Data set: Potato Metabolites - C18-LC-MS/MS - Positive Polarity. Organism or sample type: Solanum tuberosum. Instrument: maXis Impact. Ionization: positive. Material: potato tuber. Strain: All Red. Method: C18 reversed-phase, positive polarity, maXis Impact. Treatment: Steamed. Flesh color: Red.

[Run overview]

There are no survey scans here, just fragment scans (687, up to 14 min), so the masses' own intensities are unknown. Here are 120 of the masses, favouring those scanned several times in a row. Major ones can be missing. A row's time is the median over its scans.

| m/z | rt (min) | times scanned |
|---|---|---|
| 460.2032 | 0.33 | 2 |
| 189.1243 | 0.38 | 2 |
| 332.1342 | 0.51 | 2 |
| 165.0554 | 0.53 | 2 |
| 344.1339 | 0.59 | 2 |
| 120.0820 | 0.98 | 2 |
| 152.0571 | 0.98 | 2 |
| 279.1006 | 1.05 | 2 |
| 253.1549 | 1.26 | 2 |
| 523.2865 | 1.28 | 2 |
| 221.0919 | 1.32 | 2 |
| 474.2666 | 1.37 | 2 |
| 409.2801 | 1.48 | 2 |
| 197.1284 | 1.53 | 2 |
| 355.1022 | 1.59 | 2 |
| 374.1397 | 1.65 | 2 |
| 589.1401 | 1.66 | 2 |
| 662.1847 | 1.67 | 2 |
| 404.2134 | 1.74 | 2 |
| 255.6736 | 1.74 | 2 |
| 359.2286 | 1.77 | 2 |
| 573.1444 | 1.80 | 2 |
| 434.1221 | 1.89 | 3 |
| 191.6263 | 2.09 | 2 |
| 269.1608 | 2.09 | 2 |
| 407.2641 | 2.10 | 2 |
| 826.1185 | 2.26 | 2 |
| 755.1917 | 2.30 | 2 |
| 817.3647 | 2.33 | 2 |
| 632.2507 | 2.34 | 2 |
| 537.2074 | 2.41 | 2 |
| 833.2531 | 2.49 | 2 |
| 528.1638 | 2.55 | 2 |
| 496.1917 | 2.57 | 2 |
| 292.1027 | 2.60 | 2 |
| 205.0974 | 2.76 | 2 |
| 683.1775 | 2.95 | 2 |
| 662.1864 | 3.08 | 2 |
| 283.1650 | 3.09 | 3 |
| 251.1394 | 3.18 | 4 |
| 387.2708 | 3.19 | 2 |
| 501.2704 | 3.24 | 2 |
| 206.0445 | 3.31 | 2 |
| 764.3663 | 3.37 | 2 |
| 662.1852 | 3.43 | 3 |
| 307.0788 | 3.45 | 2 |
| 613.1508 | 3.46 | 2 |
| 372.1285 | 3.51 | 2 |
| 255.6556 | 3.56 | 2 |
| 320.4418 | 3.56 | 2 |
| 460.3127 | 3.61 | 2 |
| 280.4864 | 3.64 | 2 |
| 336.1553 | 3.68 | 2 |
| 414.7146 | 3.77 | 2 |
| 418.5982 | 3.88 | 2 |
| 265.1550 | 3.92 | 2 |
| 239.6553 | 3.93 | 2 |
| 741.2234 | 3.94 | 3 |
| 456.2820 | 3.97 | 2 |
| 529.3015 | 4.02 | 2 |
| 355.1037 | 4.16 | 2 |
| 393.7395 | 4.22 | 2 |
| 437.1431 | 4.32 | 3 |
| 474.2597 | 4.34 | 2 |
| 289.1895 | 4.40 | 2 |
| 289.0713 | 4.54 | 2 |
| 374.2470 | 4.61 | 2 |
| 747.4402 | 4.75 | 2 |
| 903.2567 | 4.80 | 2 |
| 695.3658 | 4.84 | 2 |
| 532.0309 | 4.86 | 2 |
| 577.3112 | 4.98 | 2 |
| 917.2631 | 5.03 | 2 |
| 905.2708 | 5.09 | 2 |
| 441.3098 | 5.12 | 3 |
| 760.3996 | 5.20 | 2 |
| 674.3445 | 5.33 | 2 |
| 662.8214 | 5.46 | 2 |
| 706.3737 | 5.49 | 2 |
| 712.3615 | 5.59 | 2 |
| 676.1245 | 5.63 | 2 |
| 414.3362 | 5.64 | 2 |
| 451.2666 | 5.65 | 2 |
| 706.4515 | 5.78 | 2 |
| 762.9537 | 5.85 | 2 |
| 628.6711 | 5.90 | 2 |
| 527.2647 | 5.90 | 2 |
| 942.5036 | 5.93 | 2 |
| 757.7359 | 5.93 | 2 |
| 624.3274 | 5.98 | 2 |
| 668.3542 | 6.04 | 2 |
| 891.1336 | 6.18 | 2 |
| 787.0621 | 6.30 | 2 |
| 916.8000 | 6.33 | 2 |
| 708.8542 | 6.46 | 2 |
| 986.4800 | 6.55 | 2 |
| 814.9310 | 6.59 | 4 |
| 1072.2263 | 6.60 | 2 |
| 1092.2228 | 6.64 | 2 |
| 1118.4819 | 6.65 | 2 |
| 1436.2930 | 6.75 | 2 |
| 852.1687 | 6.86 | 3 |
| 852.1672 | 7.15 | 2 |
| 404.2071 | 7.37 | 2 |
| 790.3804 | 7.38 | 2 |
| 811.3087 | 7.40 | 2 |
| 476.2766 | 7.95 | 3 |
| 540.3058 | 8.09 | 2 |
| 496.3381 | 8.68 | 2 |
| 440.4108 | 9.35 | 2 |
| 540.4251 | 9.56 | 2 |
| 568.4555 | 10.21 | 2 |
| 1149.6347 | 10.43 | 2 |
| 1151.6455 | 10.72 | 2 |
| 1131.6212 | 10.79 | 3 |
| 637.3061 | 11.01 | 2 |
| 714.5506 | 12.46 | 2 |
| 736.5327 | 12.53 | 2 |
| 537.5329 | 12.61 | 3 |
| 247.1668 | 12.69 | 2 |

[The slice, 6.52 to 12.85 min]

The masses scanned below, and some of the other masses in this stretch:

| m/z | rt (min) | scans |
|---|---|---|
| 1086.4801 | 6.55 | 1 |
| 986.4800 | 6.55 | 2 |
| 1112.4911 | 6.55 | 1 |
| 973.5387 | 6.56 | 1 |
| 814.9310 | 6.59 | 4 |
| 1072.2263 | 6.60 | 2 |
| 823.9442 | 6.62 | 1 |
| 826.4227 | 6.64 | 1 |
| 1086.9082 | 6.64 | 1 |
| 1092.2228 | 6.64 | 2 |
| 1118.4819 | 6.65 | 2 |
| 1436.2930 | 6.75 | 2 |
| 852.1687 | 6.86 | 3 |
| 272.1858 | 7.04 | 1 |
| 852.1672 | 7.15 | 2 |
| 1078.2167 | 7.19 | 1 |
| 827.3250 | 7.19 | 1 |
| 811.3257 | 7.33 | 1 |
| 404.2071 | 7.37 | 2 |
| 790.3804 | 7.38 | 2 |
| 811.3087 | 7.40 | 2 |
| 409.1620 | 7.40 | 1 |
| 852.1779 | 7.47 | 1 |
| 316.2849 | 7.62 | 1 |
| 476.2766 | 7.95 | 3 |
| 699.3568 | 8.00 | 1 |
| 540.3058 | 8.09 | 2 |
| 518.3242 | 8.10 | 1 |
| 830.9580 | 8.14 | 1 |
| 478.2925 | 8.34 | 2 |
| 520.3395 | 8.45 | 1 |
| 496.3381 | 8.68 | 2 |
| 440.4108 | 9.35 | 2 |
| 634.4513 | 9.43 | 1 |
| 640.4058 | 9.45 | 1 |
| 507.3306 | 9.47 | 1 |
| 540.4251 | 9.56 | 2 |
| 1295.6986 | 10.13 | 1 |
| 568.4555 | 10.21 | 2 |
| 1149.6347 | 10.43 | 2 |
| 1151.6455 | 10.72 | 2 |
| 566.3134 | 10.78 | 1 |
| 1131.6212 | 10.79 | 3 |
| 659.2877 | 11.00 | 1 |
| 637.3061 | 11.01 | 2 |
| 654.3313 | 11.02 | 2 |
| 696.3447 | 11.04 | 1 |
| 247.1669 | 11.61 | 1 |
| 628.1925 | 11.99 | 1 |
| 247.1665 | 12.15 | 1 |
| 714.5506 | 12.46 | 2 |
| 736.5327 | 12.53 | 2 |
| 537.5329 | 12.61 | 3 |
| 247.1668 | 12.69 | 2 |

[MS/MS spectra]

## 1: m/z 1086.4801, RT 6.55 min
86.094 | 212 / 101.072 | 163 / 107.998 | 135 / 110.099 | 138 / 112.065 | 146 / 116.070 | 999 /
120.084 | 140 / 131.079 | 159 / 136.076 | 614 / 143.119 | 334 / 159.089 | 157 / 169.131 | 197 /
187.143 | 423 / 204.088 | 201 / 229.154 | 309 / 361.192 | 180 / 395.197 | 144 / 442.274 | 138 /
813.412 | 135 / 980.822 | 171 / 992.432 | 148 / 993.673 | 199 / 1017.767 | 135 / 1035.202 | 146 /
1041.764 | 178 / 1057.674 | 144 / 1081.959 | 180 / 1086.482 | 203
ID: By mass alone: 136.076 C8H10NO+, 116.070 C5H10NO2+. Formula: undetermined. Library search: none.

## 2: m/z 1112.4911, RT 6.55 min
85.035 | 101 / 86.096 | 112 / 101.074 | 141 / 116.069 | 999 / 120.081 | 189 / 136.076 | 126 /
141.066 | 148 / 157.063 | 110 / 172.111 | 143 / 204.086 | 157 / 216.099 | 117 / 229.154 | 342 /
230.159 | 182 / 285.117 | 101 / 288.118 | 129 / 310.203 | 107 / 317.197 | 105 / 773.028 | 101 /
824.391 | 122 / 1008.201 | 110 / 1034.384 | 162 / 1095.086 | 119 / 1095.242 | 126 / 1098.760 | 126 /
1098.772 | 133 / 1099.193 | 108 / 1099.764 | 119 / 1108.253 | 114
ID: By mass alone: 116.069 C5H10NO2+, 86.096 C5H12N+. Formula: undetermined. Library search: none.

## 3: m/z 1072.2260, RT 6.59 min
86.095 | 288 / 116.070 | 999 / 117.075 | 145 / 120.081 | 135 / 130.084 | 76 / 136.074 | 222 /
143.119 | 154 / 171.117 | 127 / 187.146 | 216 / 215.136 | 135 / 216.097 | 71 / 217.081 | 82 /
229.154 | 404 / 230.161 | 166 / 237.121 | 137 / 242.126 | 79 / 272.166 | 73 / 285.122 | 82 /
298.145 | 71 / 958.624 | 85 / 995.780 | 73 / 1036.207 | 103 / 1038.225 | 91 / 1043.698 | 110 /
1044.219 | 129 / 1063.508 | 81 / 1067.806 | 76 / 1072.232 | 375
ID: Losses from the precursor: 2 H2O to 1036.207. By mass alone: 171.117 C13H15+, 116.070 C5H10NO2+, 86.095 C5H12N+. Formula: undetermined. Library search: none.

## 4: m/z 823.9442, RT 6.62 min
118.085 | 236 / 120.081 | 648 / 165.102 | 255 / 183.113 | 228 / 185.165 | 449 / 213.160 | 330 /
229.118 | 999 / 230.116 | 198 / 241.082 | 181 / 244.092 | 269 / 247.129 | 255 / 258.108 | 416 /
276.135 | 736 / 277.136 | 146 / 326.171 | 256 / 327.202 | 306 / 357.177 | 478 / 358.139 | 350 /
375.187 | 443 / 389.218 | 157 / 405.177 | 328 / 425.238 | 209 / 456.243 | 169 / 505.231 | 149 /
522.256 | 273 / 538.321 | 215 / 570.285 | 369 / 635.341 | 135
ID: By mass alone: 118.085 C5H12NO2+. Formula: undetermined. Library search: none.

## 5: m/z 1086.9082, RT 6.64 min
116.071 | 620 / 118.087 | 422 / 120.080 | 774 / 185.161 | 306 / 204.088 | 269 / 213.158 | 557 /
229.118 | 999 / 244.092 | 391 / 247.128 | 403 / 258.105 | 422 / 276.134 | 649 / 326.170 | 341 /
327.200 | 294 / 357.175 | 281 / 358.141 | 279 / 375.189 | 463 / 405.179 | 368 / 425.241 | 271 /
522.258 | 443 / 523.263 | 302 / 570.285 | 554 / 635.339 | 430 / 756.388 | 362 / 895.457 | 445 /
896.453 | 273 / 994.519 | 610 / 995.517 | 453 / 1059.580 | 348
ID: By mass alone: 118.087 C5H12NO2+, 116.071 C5H10NO2+. Formula: undetermined. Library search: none.

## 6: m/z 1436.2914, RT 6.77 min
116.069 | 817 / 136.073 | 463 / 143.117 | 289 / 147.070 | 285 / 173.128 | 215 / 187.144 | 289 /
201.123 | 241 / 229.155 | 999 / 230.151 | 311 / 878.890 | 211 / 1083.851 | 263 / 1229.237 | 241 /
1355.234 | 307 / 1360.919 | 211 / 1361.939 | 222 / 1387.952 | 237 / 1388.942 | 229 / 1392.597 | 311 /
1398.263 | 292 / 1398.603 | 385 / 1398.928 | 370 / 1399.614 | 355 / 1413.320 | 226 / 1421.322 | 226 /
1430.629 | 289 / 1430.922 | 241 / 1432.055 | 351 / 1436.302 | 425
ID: By mass alone: 116.069 C5H10NO2+. Formula: undetermined. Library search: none.

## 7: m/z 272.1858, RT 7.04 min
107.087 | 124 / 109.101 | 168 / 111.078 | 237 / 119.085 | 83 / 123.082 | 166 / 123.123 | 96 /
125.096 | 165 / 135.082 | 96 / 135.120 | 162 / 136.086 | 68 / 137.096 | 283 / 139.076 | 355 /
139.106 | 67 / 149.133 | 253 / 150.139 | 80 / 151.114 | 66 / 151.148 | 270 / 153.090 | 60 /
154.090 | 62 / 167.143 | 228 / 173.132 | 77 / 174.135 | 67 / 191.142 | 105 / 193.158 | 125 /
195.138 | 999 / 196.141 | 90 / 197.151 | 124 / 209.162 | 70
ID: Ion C14H26NO4+, likely [M+NH4]+ of C14H22O4; structure open. Confidence 0.93.
Annotated peaks:
  107.087: C8H11+
  109.101: C8H13+
  119.085: C9H11+
  125.096: C8H13O+
  137.096: C9H13O+
  139.076: C8H11O2+
  149.133: C11H17+
  151.148: C11H19+
  153.090: C9H13O2+
  167.143: C11H19O+
  173.132: C13H17+
  191.142: C13H19O+
  193.158: C13H21O+ (CH5NO3 lost)
  195.138: C12H19O2+ (C2H7NO2 lost)

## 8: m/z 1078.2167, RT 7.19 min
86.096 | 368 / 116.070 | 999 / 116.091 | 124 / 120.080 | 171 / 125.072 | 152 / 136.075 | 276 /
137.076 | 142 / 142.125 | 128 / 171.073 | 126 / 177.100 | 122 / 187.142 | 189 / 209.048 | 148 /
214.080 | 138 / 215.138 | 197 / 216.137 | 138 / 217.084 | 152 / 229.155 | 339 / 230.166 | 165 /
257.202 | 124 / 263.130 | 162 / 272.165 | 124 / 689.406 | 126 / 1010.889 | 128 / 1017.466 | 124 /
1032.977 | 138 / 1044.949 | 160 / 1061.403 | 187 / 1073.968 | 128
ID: By mass alone: 125.072 C6H9N2O+, 116.070 C5H10NO2+, 86.096 C5H12N+. Formula: undetermined. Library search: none.

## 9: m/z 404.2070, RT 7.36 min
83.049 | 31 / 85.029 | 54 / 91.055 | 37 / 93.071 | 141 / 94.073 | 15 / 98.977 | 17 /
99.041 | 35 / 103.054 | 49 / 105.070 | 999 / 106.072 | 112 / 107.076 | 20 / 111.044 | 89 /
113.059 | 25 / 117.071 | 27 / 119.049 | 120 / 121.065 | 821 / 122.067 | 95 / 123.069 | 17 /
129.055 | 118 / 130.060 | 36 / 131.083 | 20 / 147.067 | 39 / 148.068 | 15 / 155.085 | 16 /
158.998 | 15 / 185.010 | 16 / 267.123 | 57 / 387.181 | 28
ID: Ion C22H30NO6+, likely [M+NH4]+ of C22H26O6; structure open. Confidence 0.93.
Possible structures for C22H26O6 [M+NH4]+ (probability):
  Cc1ccc(C2OC3COC(c4ccc(C)cc4)OC3C(C(O)CO)O2)cc1 (47%)
  Cc1ccc(C2OCC(C(O)C(O)C3COC(c4ccc(C)cc4)O3)O2)cc1 (9%)
  Cc1ccccc1C1OC2COC(c3ccccc3C)OC2C(C(O)CO)O1 (4%)
  Cc1ccc(C2OCC(C3OC(c4ccc(C)cc4)OC3C(O)CO)O2)cc1 (3%)
  not listed (37%)
Annotated peaks:
  85.029: C4H5O2+
  93.071: C7H9+
  103.054: C8H7+
  105.070: C8H9+
  111.044: C6H7O2+
  119.049: C8H7O+
  121.065: C8H9O+
  129.055: C6H9O3+
  267.123: C14H19O5+

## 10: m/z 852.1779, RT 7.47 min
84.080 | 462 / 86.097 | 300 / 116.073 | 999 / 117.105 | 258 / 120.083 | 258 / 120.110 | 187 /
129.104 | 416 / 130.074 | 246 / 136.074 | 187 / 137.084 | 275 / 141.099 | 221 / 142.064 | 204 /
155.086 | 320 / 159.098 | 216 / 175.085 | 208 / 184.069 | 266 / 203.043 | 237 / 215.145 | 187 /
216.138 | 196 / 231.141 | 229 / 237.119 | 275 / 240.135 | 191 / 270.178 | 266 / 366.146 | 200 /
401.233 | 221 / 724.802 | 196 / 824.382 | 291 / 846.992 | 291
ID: By mass alone: 155.086 C12H11+, 86.097 C5H12N+, 84.080 C5H10N+. Formula: undetermined. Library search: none.

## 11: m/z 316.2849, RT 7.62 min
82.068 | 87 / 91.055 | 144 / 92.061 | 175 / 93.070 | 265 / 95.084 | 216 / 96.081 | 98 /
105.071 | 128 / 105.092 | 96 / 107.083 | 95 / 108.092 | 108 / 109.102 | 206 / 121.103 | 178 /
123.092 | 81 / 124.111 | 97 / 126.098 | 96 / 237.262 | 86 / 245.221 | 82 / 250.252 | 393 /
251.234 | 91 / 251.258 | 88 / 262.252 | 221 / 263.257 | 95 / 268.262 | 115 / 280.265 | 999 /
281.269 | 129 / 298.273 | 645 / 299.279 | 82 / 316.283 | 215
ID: Best ion formula, uncertain: C18H38NO3+. Confidence 0.84.
Annotated peaks:
  91.055: C7H7+
  93.070: C7H9+
  96.081: C6H10N+
  105.071: C8H9+
  105.092: C5H13O2+
  109.102: C8H13+
  124.111: C8H14N+
  250.252: C17H32N+
  262.252: C18H32N+ (3 H2O lost)
  268.262: C17H34NO+ (CH4O2 lost)
  280.265: C18H34NO+ (2 H2O lost)
  298.273: C18H36NO2+ (H2O lost)
  316.283: C18H38NO3+ (precursor)

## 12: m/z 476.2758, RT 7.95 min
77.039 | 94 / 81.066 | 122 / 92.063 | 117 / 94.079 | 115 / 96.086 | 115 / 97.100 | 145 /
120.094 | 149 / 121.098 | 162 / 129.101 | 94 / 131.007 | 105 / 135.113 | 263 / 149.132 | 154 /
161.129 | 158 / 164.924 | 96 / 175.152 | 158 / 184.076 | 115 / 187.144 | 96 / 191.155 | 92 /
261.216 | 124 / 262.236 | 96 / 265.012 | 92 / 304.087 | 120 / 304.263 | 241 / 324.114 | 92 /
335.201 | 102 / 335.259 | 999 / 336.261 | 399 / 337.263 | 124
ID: Best ion formula, uncertain: C23H43NO7P+. Confidence 0.76. Class: Glycerophospholipids.
Annotated peaks:
  77.039: C6H5+
  97.100: C7H13+
  149.132: C11H17+
  184.076: C12H10NO+
  262.236: C14H32NO3+
  304.263: C20H34NO+
  335.201: C16H32O5P+
  335.259: C21H35O3+

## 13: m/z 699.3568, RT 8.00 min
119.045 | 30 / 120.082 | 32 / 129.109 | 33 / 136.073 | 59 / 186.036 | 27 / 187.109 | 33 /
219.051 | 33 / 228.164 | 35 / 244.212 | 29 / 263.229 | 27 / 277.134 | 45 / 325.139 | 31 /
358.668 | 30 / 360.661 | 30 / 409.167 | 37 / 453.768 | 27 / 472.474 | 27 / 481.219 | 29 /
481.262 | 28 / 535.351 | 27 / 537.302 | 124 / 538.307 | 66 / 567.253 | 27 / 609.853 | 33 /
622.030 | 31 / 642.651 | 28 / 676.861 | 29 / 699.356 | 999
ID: Formula C38H44F2N8O3 ([M+H]+), rings plus double bonds: 20. No structure assigned.
Annotated peaks:
  119.045: C3H7N2O3+
  219.051: C9H7N4O3+
  228.164: C7H20F2N5O+
  699.356: C38H45F2N8O3+ (precursor)

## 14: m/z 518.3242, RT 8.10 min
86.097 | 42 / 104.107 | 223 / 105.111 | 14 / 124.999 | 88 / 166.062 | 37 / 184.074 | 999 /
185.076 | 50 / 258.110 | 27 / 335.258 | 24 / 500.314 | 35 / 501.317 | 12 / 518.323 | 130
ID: Lipid: LPC 18:3 (C26H48NO7P, [M+H]+).
Annotated peaks:
  86.097: C5H12N+
  104.107: C5H14NO+
  124.999: C2H6O4P+
  518.323: C26H49NO7P+ (precursor)

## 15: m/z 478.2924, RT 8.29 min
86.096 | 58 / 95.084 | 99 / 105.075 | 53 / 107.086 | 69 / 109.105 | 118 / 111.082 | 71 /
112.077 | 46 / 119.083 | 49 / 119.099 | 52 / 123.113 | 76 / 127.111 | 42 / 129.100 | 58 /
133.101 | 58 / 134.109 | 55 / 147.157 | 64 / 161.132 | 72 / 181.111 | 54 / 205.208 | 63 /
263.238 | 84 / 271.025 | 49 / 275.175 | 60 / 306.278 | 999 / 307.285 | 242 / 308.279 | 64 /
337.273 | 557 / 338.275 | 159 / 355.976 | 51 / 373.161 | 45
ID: Fragments are those of a lysophosphatidylethanolamine. Mass fits LPE 18:2, C23H44NO7P, as [M+H]+.
Annotated peaks:
  95.084: C7H11+
  107.086: C8H11+
  127.111: C8H15O+
  133.101: C10H13+
  161.132: C12H17+
  263.238: C18H31O+
  275.175: C14H28O3P+
  306.278: C20H36NO+
  337.273: C21H37O3+

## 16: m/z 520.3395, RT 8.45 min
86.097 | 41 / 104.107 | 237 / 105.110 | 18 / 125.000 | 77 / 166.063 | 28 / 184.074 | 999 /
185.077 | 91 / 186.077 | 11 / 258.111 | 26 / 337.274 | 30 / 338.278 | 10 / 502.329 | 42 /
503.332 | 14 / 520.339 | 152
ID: Lipid: LPC 18:2 (C26H50NO7P, [M+H]+). Double-bond position and branching are not determined.
Annotated peaks:
  86.097: C5H12N+
  104.107: C5H14NO+
  125.000: C2H6O4P+
  502.329: C26H49NO6P+ (H2O lost)
  520.339: C26H51NO7P+ (precursor)

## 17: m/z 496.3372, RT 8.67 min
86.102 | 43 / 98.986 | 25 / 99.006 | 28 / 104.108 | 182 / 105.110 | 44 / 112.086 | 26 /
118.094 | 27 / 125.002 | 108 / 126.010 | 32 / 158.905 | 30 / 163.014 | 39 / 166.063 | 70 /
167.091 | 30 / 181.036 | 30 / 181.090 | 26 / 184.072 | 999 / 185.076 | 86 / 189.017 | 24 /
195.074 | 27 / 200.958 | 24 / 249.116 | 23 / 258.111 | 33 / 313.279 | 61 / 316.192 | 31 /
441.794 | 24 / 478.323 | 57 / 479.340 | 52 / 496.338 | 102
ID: LPC 16:0, C24H50NO7P, [M+H]+; lysophosphatidylcholine by its class-specific fragments.
Annotated peaks:
  104.108: C5H14NO+
  184.072: C5H15NO4P+
  496.338: C24H51NO7P+ (precursor)

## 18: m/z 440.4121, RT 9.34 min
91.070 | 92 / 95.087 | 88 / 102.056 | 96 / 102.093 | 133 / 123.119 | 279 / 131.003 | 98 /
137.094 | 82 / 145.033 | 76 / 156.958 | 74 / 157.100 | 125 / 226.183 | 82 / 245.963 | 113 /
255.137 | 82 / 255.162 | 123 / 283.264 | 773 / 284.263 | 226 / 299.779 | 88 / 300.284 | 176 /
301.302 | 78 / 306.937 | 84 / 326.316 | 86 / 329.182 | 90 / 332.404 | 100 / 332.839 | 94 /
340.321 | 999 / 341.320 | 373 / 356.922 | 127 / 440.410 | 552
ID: The ion is C27H54NO3+. A better scan would help confirm this. Confidence 0.91.
Annotated peaks:
  95.087: C7H11+
  157.100: C12H13+
  283.264: C18H35O2+
  340.321: C21H42NO2+
  341.320: C25H41+
  440.410: C27H54NO3+ (precursor)

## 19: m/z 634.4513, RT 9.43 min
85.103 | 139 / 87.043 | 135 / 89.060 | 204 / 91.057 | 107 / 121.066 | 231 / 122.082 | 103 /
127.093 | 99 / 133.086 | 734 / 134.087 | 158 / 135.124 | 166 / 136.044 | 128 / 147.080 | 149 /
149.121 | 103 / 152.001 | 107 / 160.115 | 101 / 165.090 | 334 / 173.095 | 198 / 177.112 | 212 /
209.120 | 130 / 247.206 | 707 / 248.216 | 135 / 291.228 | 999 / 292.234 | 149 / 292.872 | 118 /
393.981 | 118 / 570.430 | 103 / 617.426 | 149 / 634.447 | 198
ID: The ion is C33H64NO10+. Confidence 0.96. Class: Phenol ethers.
Annotated peaks:
  87.043: C4H7O2+
  89.060: C4H9O2+
  133.086: C6H13O3+
  147.080: C10H11O+
  165.090: C10H13O2+
  173.095: C12H13O+
  177.112: C8H17O4+
  247.206: C17H27O+
  617.426: C33H61O10+ (NH3 lost)
  634.447: C33H64NO10+ (precursor)

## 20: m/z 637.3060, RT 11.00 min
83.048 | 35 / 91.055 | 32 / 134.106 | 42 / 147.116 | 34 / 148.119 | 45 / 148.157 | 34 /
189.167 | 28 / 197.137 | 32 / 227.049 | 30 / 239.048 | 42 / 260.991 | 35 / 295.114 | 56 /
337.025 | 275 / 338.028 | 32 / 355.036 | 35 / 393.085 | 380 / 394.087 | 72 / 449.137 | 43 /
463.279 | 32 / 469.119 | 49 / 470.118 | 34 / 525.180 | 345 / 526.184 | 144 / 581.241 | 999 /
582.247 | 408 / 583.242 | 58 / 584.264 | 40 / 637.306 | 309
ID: Best ion formula, uncertain: C33H51O8P2+. Confidence 0.58.
Possible structures for C33H50O8P2 [M+H]+ (probability):
  CC(C)(C)c1ccc(OP2(=O)OCC3(CO2)COP(=O)(Oc2ccc(C(C)(C)C)cc2C(C)(C)C)OC3)c(C(C)(C)C)c1 (47%)
  not listed (53%)
Annotated peaks:
  393.085: C15H23O8P2+
  469.119: C21H27O8P2+
  525.180: C25H35O8P2+
  581.241: C29H43O8P2+ (C4H8 lost)
  637.306: C33H51O8P2+ (precursor)

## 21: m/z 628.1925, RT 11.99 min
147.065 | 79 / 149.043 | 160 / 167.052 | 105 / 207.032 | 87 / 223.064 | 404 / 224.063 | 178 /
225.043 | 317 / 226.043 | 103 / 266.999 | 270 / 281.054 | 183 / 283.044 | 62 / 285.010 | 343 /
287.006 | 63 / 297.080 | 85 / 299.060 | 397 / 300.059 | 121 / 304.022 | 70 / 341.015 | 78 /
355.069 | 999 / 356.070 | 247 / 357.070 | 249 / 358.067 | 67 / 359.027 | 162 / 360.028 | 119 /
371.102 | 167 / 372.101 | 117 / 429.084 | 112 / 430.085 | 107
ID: The ion is best explained as C27H34NO16+.
Annotated peaks:
  147.065: C6H11O4+
  149.043: C5H9O5+
  266.999: C7H7O11+
  283.044: C12H11O8+
  285.010: C7H9O12+
  297.080: C10H17O10+
  299.060: C9H15O11+
  341.015: C13H9O11+
  429.084: C14H21O15+
  430.085: C13H20NO15+

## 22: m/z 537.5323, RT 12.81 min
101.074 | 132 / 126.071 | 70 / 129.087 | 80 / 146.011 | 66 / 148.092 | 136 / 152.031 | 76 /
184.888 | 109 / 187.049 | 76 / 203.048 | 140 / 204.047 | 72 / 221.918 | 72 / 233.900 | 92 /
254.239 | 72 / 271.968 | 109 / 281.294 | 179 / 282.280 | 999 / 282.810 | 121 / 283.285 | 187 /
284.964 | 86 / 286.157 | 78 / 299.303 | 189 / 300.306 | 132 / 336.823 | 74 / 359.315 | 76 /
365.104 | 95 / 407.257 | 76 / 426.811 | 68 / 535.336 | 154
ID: Best ion formula, uncertain: C34H69N2O2+. A better scan would help confirm this. Confidence 0.73.
Possible structures for C34H68N2O2 [M+H]+ (probability):
  N-[2-(hexadecanoylamino)ethyl]hexadecanamide, CCCCCCCCCCCCCCCC(=O)NCCNC(=O)CCCCCCCCCCCCCCC (24%)
  not listed (76%)
Annotated peaks:
  281.294: C18H37N2+
  282.280: C18H36NO+
  299.303: C18H39N2O+

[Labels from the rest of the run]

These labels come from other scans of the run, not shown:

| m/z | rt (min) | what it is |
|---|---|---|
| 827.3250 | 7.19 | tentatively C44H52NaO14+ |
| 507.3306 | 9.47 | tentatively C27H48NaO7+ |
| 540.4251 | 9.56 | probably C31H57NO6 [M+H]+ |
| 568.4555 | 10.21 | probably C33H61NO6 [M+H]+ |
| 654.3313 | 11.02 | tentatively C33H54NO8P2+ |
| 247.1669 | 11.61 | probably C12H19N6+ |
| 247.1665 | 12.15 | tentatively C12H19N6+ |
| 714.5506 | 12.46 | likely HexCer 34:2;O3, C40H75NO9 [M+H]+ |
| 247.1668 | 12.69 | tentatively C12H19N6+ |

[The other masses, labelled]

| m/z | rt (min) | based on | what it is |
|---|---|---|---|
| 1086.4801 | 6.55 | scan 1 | not assigned |
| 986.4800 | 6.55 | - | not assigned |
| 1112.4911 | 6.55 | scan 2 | not assigned |
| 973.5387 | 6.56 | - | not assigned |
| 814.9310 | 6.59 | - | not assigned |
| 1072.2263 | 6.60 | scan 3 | not assigned |
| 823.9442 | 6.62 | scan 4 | not assigned |
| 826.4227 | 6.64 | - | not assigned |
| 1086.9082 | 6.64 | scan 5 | not assigned |
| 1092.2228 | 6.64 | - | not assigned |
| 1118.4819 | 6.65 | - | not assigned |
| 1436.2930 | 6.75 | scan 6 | not assigned |
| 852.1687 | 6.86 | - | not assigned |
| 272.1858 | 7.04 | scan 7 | probably C14H22O4 [M+NH4]+ |
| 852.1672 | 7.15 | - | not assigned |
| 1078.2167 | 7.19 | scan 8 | not assigned |
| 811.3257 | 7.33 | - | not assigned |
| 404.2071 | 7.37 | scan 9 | probably C22H26O6 [M+NH4]+ |
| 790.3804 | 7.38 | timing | probably [2M+NH4]+ of the molecule that gives 404.2071 (C22H26O6) |
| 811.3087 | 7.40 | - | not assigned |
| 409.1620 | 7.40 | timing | probably [M+Na]+ of the molecule that gives 404.2071 (C22H26O6) |
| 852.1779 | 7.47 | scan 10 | not assigned |
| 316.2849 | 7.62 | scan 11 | tentatively C18H38NO3+ |
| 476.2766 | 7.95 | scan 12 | tentatively C23H43NO7P+ |
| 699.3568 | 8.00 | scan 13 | probably C38H44F2N8O3 [M+H]+ |
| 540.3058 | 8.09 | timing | probably [M+Na]+ of the molecule that gives 518.3242 (LPC 18:3) |
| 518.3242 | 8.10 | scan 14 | LPC 18:3, C26H48NO7P [M+H]+ |
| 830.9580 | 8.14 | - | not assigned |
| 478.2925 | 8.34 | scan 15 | LPE 18:2, C23H44NO7P [M+H]+ |
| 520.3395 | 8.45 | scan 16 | LPC 18:2, C26H50NO7P [M+H]+ |
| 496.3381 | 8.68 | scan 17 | LPC 16:0, C24H50NO7P [M+H]+ |
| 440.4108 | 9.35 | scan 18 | probably C27H54NO3+ |
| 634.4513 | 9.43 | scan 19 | C33H64NO10+ |
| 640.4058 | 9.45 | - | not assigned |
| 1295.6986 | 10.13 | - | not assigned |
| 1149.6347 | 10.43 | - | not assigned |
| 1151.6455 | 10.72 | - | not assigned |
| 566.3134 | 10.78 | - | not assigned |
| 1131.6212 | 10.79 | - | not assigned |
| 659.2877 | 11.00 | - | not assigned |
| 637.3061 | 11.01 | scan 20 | tentatively C33H51O8P2+ |
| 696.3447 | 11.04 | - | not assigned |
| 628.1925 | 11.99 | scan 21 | C27H34NO16+ |
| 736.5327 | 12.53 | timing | probably [M+Na]+ of the molecule that gives 714.5506 (likely HexCer 34:2;O3) |
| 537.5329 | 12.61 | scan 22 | tentatively C34H69N2O2+ |

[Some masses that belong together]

- At 7.37 min, 3 masses probably come from one molecule, C22H26O6: 404.2071 [M+NH4]+, 409.1620 [M+Na]+ and 790.3804 [2M+NH4]+.
- At 8.10 min, 2 masses probably come from one molecule, LPC 18:3 (C26H48NO7P): 518.3242 [M+H]+ and 540.3058 [M+Na]+.
- At 12.46 min, 2 masses probably come from one molecule, likely HexCer 34:2;O3 (C40H75NO9): 714.5506 [M+H]+ and 736.5327 [M+Na]+.